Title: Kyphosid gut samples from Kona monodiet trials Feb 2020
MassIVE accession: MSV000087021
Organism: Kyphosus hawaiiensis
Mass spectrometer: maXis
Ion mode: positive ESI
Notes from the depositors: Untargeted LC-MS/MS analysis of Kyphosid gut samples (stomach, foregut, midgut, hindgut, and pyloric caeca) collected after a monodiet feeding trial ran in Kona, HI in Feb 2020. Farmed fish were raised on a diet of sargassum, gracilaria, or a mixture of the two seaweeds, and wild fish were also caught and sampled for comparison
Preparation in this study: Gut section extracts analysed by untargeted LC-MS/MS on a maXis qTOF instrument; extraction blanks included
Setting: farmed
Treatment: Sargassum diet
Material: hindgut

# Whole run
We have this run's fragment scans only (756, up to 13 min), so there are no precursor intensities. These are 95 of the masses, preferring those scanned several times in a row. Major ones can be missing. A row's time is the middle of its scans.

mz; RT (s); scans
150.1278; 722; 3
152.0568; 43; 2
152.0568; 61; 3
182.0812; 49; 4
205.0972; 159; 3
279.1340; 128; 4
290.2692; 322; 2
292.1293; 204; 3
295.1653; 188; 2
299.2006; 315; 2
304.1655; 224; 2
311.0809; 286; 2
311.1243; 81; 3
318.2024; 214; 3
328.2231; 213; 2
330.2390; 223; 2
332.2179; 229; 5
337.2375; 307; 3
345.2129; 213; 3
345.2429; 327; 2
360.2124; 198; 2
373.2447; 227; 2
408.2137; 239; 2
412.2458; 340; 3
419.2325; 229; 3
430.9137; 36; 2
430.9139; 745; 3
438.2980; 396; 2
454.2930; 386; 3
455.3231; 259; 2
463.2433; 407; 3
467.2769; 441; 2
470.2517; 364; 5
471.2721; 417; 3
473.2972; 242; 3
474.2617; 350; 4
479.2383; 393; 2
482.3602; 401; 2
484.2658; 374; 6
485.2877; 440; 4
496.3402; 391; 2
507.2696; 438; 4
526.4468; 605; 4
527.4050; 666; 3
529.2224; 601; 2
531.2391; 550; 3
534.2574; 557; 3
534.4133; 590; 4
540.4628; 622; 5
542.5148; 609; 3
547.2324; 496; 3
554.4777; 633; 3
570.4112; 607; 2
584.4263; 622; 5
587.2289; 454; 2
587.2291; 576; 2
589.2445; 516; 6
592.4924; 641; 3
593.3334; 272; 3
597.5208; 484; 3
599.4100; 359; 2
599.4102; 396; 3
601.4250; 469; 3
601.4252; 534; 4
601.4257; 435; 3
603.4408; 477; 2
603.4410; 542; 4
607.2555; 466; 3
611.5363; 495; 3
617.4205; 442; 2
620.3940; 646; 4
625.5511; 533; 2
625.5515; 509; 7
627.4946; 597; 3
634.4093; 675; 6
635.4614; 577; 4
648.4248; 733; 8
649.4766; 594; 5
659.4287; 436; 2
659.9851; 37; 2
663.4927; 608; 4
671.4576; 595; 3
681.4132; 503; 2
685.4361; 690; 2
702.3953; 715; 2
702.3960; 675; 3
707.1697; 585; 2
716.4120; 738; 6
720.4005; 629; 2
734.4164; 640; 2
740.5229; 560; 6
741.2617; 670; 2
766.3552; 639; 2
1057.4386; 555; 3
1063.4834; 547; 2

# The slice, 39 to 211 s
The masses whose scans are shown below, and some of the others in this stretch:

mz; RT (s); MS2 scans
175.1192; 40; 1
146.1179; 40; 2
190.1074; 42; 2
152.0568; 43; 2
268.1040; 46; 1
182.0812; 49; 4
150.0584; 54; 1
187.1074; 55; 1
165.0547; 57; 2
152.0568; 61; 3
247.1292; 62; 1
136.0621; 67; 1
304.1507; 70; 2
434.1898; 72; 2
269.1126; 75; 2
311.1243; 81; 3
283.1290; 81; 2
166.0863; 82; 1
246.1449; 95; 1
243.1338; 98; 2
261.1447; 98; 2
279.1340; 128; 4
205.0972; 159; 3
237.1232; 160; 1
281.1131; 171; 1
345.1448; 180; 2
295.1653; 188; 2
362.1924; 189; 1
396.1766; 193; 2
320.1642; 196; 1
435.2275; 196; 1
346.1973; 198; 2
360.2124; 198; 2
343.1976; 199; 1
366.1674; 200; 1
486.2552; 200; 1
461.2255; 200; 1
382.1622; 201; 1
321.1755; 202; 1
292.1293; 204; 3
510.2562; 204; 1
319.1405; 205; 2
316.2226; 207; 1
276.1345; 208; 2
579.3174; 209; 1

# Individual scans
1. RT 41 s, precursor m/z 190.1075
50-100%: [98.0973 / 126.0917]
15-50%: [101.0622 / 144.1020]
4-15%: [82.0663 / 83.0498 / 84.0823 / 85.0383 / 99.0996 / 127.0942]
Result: Ion formula C8H16NO4+; adduct and structure open. Confidence 1.00. Class: Carboxylic acids and derivatives.
Peak formulas, by exact mass: 82.0663 C5H8N+ loss of C3H8O4 | 83.0498 C5H7O+ loss of C3H9NO3 | 98.0973 C6H12N+ loss of C2H4O4 | 126.0917 C7H12NO+ loss of CH2O2 + H2O | 144.1020 C7H14NO2+ loss of CH2O2

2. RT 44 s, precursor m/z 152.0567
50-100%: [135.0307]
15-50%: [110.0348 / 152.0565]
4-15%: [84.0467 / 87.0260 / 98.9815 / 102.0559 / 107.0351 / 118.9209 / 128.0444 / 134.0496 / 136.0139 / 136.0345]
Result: Ion formula C5H6N5O+; adduct and structure open. Confidence 0.98. Class: Imidazopyrimidines. A better scan would help confirm this.
Peak formulas, by exact mass: 107.0351 C4H3N4+ loss of CH3NO | 110.0348 C4H4N3O+ loss of CH2N2 | 135.0307 C5H3N4O+ loss of NH3 | 152.0565 precursor

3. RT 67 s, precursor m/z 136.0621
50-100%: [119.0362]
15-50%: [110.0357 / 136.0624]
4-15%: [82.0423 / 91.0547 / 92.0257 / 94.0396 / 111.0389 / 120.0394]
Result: Ion formula probably C5H6N5+. This spectrum alone may not be enough to confirm it. Confidence 0.60.
Peak formulas, by exact mass: 94.0396 C4H4N3+ loss of CH2N2 | 119.0362 C5H3N4+ loss of NH3 | 136.0624 precursor

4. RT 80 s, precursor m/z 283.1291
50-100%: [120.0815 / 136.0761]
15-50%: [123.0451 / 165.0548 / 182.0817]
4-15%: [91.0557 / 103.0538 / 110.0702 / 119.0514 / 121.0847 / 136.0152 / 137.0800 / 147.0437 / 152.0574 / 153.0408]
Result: C13H19N2O5+; most likely C13H18N2O5 as [M+H]+. No structure assigned. Confidence 0.95. Class: Carboxylic acids and derivatives.
Peak formulas, by exact mass: 103.0538 C8H7+ loss of C5H12N2O5 | 120.0815 C8H10N+ loss of C5H9NO5 | 123.0451 C7H7O2+ loss of C6H12N2O3 | 136.0761 C8H10NO+ loss of C5H9NO4 | 147.0437 C9H7O2+ loss of C4H12N2O3 | 165.0548 C9H9O3+ loss of C4H10N2O2 | 182.0817 C9H12NO3+ loss of C4H7NO2
Structure candidates for C13H18N2O5 [M+H]+, most likely first: Thr-Tyr, CC(O)C(N)C(=O)NC(Cc1ccc(O)cc1)C(=O)O 11% | not listed 89%

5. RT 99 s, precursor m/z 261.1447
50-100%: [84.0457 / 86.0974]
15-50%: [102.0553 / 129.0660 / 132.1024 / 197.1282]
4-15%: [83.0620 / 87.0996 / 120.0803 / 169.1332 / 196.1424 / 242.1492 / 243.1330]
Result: C11H21N2O5+; most likely C11H20N2O5 as [M+H]+. No structure assigned. Confidence 0.98. Class: Carboxylic acids and derivatives.
Peak formulas, by exact mass: 86.0974 C5H12N+ loss of C6H9NO5 | 102.0553 C4H8NO2+ loss of C7H13NO3 | 120.0803 C8H10N+ | 129.0660 C5H9N2O2+ loss of C6H12O3 | 132.1024 C6H14NO2+ loss of C5H7NO3 | 169.1332 C9H17N2O+ loss of C2H4O4 | 197.1282 C10H17N2O2+ loss of CH2O2 + H2O
Structure candidates for C11H20N2O5 [M+H]+, most likely first: glutamylisoleucine, CCC(C)C(NC(=O)C(N)CCC(=O)O)C(=O)O 43% | Glu-Leu, CC(C)CC(NC(=O)C(N)CCC(=O)O)C(=O)O 3% | gamma-Glu-Ile, CCC(C)C(NC(=O)CCC(N)C(=O)O)C(=O)O 3% | not listed 51%

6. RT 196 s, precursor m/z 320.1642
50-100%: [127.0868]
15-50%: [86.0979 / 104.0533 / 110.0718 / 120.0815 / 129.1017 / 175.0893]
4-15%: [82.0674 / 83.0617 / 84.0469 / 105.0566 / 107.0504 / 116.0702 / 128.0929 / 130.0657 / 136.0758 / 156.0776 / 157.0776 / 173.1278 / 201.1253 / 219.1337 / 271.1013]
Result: C13H26N3O4S+; most likely C13H25N3O4S as [M+H]+. No structure assigned. Confidence 0.98. Class: Carboxylic acids and derivatives.
Peak formulas, by exact mass: 104.0533 C4H10NS+ | 107.0504 C7H7O+ | 110.0718 C5H8N3+ | 116.0702 C5H10NO2+ | 120.0815 C8H10N+ | 127.0868 C6H11N2O+ loss of C7H15NO3S | 129.1017 C6H13N2O+ loss of C7H13NO3S | 130.0657 C9H8N+ | 136.0758 C8H10NO+ | 156.0776 C6H10N3O2+ loss of C7H16O2S | 219.1337 C9H19N2O4+ loss of C4H7NS
Structure candidates for C13H25N3O4S [M+H]+, most likely first: Ala-Met-Val, CSCCC(NC(=O)C(C)N)C(=O)NC(C(=O)O)C(C)C 49% | not listed 51%

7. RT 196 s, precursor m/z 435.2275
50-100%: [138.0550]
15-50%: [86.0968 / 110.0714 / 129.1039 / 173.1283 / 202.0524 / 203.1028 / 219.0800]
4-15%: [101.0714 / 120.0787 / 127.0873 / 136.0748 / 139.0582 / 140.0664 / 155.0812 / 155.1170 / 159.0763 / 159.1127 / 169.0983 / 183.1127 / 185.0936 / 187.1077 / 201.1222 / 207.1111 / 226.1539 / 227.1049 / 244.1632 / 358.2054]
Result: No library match. No formula scored well. Fragments with one fitting formula: 159.1127 C7H15N2O2+, 159.0763 C6H11N2O3+, 138.0550 C7H8NO2+, 127.0873 C6H11N2O+, 110.0714 C5H8N3+, 101.0714 C4H9N2O+, 86.0968 C5H12N+.

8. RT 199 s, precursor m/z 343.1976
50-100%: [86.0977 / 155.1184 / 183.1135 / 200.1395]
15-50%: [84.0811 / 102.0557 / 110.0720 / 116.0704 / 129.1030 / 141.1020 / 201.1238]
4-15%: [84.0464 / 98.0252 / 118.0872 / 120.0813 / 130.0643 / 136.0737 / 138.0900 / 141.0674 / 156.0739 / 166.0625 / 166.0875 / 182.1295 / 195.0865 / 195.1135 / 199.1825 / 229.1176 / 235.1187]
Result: C15H27N4O5+; most likely C15H26N4O5 as [M+H]+. No structure assigned. Confidence 0.94. Class: Carboxylic acids and derivatives.
Peak formulas, by exact mass: 84.0811 C5H10N+ | 102.0557 C4H8NO2+ | 110.0720 C5H8N3+ | 116.0704 C5H10NO2+ | 118.0872 C5H12NO2+ | 120.0813 C8H10N+ | 129.1030 C6H13N2O+ | 141.1020 C7H13N2O+ | 155.1184 C8H15N2O+ loss of C7H12N2O4 | 166.0875 C9H12NO2+ loss of C6H15N3O3 | 182.1295 C9H16N3O+ loss of C6H11NO4 | 183.1135 C9H15N2O2+ loss of C6H12N2O3 | 195.1135 C10H15N2O2+ loss of C5H12N2O3 | 200.1395 C9H18N3O2+ loss of C6H9NO3 | 201.1238 C9H17N2O3+ loss of C6H10N2O2
Structure candidates for C15H26N4O5 [M+H]+, most likely first: Asn-Ile-Pro, CCC(C)C(NC(=O)C(N)CC(N)=O)C(=O)N1CCCC1C(=O)O 15% | Asn-Leu-Pro, CC(C)CC(NC(=O)C(N)CC(N)=O)C(=O)N1CCCC1C(=O)O 3% | not listed 82%

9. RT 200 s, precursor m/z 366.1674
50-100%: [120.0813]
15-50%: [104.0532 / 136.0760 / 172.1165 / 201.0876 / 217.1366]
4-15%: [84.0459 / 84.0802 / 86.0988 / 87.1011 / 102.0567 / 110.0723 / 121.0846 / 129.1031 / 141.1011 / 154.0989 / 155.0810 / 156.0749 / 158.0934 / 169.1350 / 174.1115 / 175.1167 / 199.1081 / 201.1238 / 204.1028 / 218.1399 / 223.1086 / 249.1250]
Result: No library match. No formula scored well. Fragments with one fitting formula: 136.0760 C8H10NO+, 129.1031 C6H13N2O+, 120.0813 C8H10N+.

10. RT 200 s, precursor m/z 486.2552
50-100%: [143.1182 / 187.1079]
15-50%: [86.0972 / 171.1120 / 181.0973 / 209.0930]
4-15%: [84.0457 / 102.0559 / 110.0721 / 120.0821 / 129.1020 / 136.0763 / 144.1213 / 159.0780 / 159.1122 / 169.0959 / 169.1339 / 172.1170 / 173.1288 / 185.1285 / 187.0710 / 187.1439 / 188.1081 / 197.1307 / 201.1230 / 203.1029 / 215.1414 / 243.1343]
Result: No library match. No formula scored well. Fragments with one fitting formula: 173.1288 C8H17N2O2+, 143.1182 C7H15N2O+, 136.0763 C8H10NO+.

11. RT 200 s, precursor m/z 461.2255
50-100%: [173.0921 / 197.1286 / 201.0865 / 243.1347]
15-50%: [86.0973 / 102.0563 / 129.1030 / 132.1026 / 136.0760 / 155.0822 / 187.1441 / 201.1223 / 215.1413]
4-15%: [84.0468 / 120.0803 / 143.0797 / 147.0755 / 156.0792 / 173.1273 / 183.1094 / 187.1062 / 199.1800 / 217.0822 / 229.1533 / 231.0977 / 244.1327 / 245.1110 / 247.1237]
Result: Ion formula C19H33N4O9+; adduct and structure open. Confidence 0.95.
Peak formulas, by exact mass: 86.0973 C5H12N+ | 120.0803 C8H10N+ | 129.1030 C6H13N2O+ | 132.1026 C6H14NO2+ | 136.0760 C8H10NO+ | 155.0822 C7H11N2O2+ | 173.0921 C7H13N2O3+ | 183.1094 C4H15N4O4+ | 187.1441 C9H19N2O2+ | 197.1286 C10H17N2O2+ | 199.1800 C11H23N2O+ | 215.1413 C13H17N3+• | 217.0822 C8H13N2O5+ | 231.0977 C9H15N2O5+ | 243.1347 C11H19N2O4+ | 244.1327 C13H16N4O+• | 247.1237 C17H15N2+

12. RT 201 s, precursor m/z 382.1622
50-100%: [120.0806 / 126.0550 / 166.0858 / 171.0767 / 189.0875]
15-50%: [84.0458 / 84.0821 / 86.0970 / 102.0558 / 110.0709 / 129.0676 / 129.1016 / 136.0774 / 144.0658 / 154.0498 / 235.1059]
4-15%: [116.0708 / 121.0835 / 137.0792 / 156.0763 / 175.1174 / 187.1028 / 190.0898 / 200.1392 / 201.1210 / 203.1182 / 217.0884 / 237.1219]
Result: Tentatively Thr-Asp-Phe, CC(O)C(N)C(=O)NC(CC(=O)O)C(=O)NC(Cc1ccccc1)C(=O)O or a related isomer (C17H23N3O7, [M+H]+). Confidence 0.63.
Peak formulas, by exact mass: 86.0970 C5H12N+ | 102.0558 C4H8NO2+ | 110.0709 C5H8N3+ | 116.0708 C5H10NO2+ | 120.0806 C8H10N+ | 126.0550 C6H8NO2+ | 144.0658 C6H10NO3+ | 154.0498 C7H8NO3+ | 156.0763 C6H10N3O2+ | 166.0858 C9H12NO2+ | 171.0767 C7H11N2O3+ | 189.0875 C7H13N2O4+ loss of C10H11NO3 | 200.1392 C9H18N3O2+ loss of C8H6O5 | 203.1182 C12H15N2O+ loss of C5H9NO6 | 217.0884 C16H11N+•

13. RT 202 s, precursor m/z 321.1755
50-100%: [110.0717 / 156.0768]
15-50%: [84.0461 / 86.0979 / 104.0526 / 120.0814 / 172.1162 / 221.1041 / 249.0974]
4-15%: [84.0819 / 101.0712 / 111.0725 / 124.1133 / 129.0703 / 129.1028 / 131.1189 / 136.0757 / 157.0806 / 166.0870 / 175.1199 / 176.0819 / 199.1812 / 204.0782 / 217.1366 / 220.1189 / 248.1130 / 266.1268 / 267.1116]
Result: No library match. No formula scored well. Fragments with one fitting formula: 156.0768 C6H10N3O2+, 136.0757 C8H10NO+, 129.1028 C6H13N2O+, 120.0814 C8H10N+, 110.0717 C5H8N3+, 101.0712 C4H9N2O+.

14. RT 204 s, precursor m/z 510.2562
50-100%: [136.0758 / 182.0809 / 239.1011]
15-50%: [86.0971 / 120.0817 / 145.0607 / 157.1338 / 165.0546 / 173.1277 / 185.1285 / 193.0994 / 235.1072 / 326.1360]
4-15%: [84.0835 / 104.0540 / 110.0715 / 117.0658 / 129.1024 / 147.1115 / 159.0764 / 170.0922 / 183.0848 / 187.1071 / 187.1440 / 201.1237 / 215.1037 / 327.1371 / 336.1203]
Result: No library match. Formula candidates: C23H36N5O8+ 0.11. Fragments with one fitting formula: 159.0764 C6H11N2O3+, 157.1338 C8H17N2O+, 145.0607 C5H9N2O3+, 136.0758 C8H10NO+, 129.1024 C6H13N2O+, 117.0658 C4H9N2O2+, 110.0715 C5H8N3+, 86.0971 C5H12N+.

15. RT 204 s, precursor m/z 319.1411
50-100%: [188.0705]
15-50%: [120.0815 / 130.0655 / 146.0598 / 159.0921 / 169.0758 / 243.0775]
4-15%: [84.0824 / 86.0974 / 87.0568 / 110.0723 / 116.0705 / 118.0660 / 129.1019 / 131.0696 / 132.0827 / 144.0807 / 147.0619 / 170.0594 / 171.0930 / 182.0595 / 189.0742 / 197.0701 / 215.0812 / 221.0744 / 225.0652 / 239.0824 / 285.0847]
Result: [M+H]+ of C15H18N4O4; probably Asn-Trp, NC(=O)CC(N)C(=O)NC(Cc1c[nH]c2ccccc12)C(=O)O or a near isomer. Confidence 0.73. Class: Carboxylic acids and derivatives.
Peak formulas, by exact mass: 86.0974 C5H12N+ | 110.0723 C5H8N3+ | 116.0705 C5H10NO2+ | 118.0660 C8H8N+ | 120.0815 C8H10N+ loss of C7H9N3O4 | 129.1019 C6H13N2O+ loss of C9H6N2O3 | 130.0655 C9H8N+ loss of C6H11N3O4 | 144.0807 C10H10N+ loss of C5H9N3O4 | 146.0598 C9H8NO+ loss of C6H11N3O3 | 159.0921 C10H11N2+ loss of C5H8N2O4 | 169.0758 C11H9N2+ loss of C4H10N2O4 | 170.0594 C9H6N4+• | 171.0930 C11H11N2+ loss of C4H8N2O4 | 188.0705 C11H10NO2+ loss of C4H9N3O2 | 215.0812 C12H11N2O2+ loss of C3H8N2O2 | 239.0824 C14H11N2O2+ | 243.0775 C13H11N2O3+ loss of C2H8N2O

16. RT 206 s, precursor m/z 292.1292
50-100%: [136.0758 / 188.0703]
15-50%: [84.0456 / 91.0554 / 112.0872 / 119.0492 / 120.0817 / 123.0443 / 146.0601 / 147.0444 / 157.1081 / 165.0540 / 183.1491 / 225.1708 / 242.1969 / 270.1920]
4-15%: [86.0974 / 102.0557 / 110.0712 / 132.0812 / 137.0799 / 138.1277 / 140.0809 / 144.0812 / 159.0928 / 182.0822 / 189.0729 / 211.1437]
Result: C14H18N3O4+; most likely C14H17N3O4 as [M+H]+. No structure assigned. Confidence 0.80. Class: Carboxylic acids and derivatives.
Peak formulas, by exact mass: 84.0456 C4H6NO+ | 86.0974 C5H12N+ | 91.0554 C7H7+ | 102.0557 C4H8NO2+ loss of C10H10N2O2 | 110.0712 C5H8N3+ loss of C9H10O4 | 112.0872 C5H10N3+ loss of C9H8O4 | 119.0492 C8H7O+ loss of C6H11N3O3 | 120.0817 C8H10N+ loss of C6H8N2O4 | 123.0443 C7H7O2+ loss of C7H11N3O2 | 132.0812 C9H10N+ loss of C5H8N2O4 | 136.0758 C8H10NO+ loss of C6H8N2O3 | 144.0812 C10H10N+ loss of C4H8N2O4 | 146.0601 C9H8NO+ loss of C5H10N2O3 | 147.0444 C9H7O2+ loss of C5H11N3O2 | 159.0928 C10H11N2+ loss of C4H7NO4 | 165.0540 C7H7N3O2+• | 182.0822 C9H12NO3+ loss of C5H6N2O | 188.0703 C11H10NO2+ loss of C3H8N2O2

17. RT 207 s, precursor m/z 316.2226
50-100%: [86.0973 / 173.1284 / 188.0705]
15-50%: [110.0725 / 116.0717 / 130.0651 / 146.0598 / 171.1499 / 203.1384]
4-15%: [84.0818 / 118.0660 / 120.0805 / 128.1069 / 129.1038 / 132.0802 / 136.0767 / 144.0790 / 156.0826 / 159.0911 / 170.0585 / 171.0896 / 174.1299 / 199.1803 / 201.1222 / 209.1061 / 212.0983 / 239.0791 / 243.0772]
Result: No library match. No formula scored well. Fragments with one fitting formula: 171.1499 C9H19N2O+, 128.1069 C7H14NO+.

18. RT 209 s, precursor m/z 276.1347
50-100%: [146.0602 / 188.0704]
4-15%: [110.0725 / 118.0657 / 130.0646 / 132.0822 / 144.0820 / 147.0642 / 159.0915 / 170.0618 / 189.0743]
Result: [M+H]+ of C14H17N3O3; probably Alanyl-tryptophan, CC(N)C(=O)NC(Cc1c[nH]c2ccccc12)C(=O)O or a near isomer. Confidence 0.71. Class: Carboxylic acids and derivatives.
Peak formulas, by exact mass: 118.0657 C8H8N+ loss of C6H10N2O3 | 130.0646 C9H8N+ loss of C5H10N2O3 | 144.0820 C10H10N+ loss of C4H8N2O3 | 146.0602 C9H8NO+ loss of C5H10N2O2 | 159.0915 C10H11N2+ loss of C4H7NO3 | 188.0704 C11H10NO2+ loss of C3H8N2O

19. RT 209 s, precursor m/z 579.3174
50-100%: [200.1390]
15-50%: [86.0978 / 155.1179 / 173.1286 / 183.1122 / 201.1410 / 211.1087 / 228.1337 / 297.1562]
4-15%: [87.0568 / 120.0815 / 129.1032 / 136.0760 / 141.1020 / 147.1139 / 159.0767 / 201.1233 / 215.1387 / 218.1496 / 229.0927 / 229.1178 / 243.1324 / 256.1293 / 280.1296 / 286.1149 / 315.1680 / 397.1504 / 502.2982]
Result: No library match. No formula scored well. Fragments with one fitting formula: 173.1286 C8H17N2O2+, 159.0767 C6H11N2O3+, 155.1179 C8H15N2O+, 136.0760 C8H10NO+, 120.0815 C8H10N+.

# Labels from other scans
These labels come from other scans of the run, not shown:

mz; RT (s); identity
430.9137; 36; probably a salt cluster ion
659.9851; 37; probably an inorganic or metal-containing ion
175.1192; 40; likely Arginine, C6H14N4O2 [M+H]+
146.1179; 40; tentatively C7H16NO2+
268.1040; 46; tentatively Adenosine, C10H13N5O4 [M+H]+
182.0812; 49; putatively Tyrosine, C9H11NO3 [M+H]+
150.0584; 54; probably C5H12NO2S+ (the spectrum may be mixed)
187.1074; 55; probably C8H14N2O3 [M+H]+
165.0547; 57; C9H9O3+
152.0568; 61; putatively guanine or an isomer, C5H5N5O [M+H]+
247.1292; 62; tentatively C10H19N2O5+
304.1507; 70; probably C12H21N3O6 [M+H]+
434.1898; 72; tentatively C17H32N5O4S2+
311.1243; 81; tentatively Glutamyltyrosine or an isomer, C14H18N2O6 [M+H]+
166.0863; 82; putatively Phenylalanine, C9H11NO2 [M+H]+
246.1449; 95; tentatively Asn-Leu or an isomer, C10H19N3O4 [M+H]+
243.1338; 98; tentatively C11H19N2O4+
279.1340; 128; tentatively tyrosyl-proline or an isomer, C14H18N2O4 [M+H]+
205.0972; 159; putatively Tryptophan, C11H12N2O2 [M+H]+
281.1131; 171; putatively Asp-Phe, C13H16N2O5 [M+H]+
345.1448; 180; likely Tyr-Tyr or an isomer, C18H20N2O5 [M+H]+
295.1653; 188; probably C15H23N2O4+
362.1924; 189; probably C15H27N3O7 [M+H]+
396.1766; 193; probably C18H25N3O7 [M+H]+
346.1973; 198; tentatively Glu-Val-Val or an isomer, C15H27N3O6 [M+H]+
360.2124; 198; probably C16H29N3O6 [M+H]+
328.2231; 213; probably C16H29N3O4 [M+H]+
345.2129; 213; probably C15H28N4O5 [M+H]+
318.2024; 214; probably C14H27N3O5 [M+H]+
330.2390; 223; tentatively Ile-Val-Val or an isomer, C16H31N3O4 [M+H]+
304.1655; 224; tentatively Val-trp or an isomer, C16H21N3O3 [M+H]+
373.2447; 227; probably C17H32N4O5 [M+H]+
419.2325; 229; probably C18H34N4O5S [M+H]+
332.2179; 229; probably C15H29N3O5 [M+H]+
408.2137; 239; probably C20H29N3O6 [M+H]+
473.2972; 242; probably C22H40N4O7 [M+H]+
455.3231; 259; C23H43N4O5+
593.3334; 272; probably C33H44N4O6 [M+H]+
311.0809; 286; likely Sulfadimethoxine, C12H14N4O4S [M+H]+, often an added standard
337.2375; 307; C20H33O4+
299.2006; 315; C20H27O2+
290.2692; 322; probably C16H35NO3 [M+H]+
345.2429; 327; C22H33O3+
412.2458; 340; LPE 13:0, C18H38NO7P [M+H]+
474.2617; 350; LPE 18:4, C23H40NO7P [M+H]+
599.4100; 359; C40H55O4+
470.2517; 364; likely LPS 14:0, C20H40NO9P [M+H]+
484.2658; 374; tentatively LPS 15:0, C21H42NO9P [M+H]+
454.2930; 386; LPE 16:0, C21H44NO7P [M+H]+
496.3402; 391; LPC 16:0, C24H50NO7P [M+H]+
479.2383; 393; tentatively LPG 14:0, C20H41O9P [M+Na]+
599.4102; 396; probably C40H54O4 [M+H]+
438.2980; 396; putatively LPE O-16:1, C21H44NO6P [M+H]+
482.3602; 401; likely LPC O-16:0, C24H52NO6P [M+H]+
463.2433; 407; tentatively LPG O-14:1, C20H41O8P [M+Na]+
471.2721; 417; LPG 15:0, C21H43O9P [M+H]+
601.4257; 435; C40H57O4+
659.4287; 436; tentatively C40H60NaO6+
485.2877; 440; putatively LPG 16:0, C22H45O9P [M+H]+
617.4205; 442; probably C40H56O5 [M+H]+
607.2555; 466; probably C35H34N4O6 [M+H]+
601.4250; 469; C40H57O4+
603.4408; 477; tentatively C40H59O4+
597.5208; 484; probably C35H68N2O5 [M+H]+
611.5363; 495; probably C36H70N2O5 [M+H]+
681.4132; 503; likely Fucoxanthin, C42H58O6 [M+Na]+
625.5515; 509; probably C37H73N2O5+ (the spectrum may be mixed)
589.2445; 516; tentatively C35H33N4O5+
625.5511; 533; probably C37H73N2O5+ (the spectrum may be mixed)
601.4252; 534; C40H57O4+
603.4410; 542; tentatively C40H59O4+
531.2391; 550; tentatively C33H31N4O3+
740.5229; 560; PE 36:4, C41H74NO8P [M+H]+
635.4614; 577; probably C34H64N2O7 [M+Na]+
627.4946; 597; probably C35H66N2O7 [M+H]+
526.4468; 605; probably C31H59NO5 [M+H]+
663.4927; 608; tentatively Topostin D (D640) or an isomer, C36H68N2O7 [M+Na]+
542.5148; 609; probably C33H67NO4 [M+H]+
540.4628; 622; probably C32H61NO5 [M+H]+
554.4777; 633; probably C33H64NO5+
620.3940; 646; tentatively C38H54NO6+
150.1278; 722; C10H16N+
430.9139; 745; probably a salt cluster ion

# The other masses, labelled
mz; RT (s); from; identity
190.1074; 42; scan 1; C8H16NO4+
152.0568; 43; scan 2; probably C5H6N5O+
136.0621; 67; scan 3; tentatively C5H6N5+
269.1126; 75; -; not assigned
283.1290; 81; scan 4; probably C13H18N2O5 [M+H]+
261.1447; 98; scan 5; probably C11H20N2O5 [M+H]+
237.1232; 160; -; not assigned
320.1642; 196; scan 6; probably C13H25N3O4S [M+H]+
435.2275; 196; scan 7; not assigned
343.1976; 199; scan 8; probably C15H26N4O5 [M+H]+
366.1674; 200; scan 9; not assigned
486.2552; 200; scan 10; not assigned
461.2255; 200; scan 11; C19H33N4O9+
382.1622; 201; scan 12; tentatively Thr-Asp-Phe or an isomer, C17H23N3O7 [M+H]+
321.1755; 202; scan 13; not assigned
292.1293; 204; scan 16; probably C14H17N3O4 [M+H]+
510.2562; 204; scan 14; not assigned
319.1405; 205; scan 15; likely Asn-Trp or an isomer, C15H18N4O4 [M+H]+
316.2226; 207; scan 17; not assigned
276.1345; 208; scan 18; likely Alanyl-tryptophan or an isomer, C14H17N3O3 [M+H]+
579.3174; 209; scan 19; not assigned
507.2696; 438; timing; probably [M+Na]+ of the molecule that gives 485.2877 (putatively LPG 16:0)
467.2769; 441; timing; probably [M+H-H2O]+ of the molecule that gives 485.2877 (putatively LPG 16:0)
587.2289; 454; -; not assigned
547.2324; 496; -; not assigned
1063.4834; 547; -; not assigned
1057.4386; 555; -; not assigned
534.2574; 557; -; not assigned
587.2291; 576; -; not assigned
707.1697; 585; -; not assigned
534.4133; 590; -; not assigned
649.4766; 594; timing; probably [M+Na]+ of the molecule that gives 627.4946 (C35H66N2O7)
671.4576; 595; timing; probably [M+2Na-H]+ of the molecule that gives 627.4946 (C35H66N2O7)
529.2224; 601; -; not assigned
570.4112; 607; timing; probably [M+2Na-H]+ of the molecule that gives 526.4468 (C31H59NO5)
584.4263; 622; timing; probably [M+2Na-H]+ of the molecule that gives 540.4628 (C32H61NO5)
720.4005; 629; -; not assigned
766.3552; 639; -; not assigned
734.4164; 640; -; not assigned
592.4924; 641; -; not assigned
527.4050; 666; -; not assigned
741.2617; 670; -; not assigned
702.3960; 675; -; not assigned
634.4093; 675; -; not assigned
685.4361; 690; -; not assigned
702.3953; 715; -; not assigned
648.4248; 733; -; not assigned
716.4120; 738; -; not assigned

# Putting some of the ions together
- At 440 s, 3 masses probably come from one molecule, putatively LPG 16:0 (C22H45O9P): 485.2877 [M+H]+, 507.2696 [M+Na]+ and 467.2769 [M+H-H2O]+.
- At 597 s, 3 masses probably come from one molecule, C35H66N2O7: 627.4946 [M+H]+, 649.4766 [M+Na]+ and 671.4576 [M+2Na-H]+.
- At 605 s, 2 masses probably come from one molecule, C31H59NO5: 526.4468 [M+H]+ and 570.4112 [M+2Na-H]+.
- At 622 s, 2 masses probably come from one molecule, C32H61NO5: 540.4628 [M+H]+ and 584.4263 [M+2Na-H]+.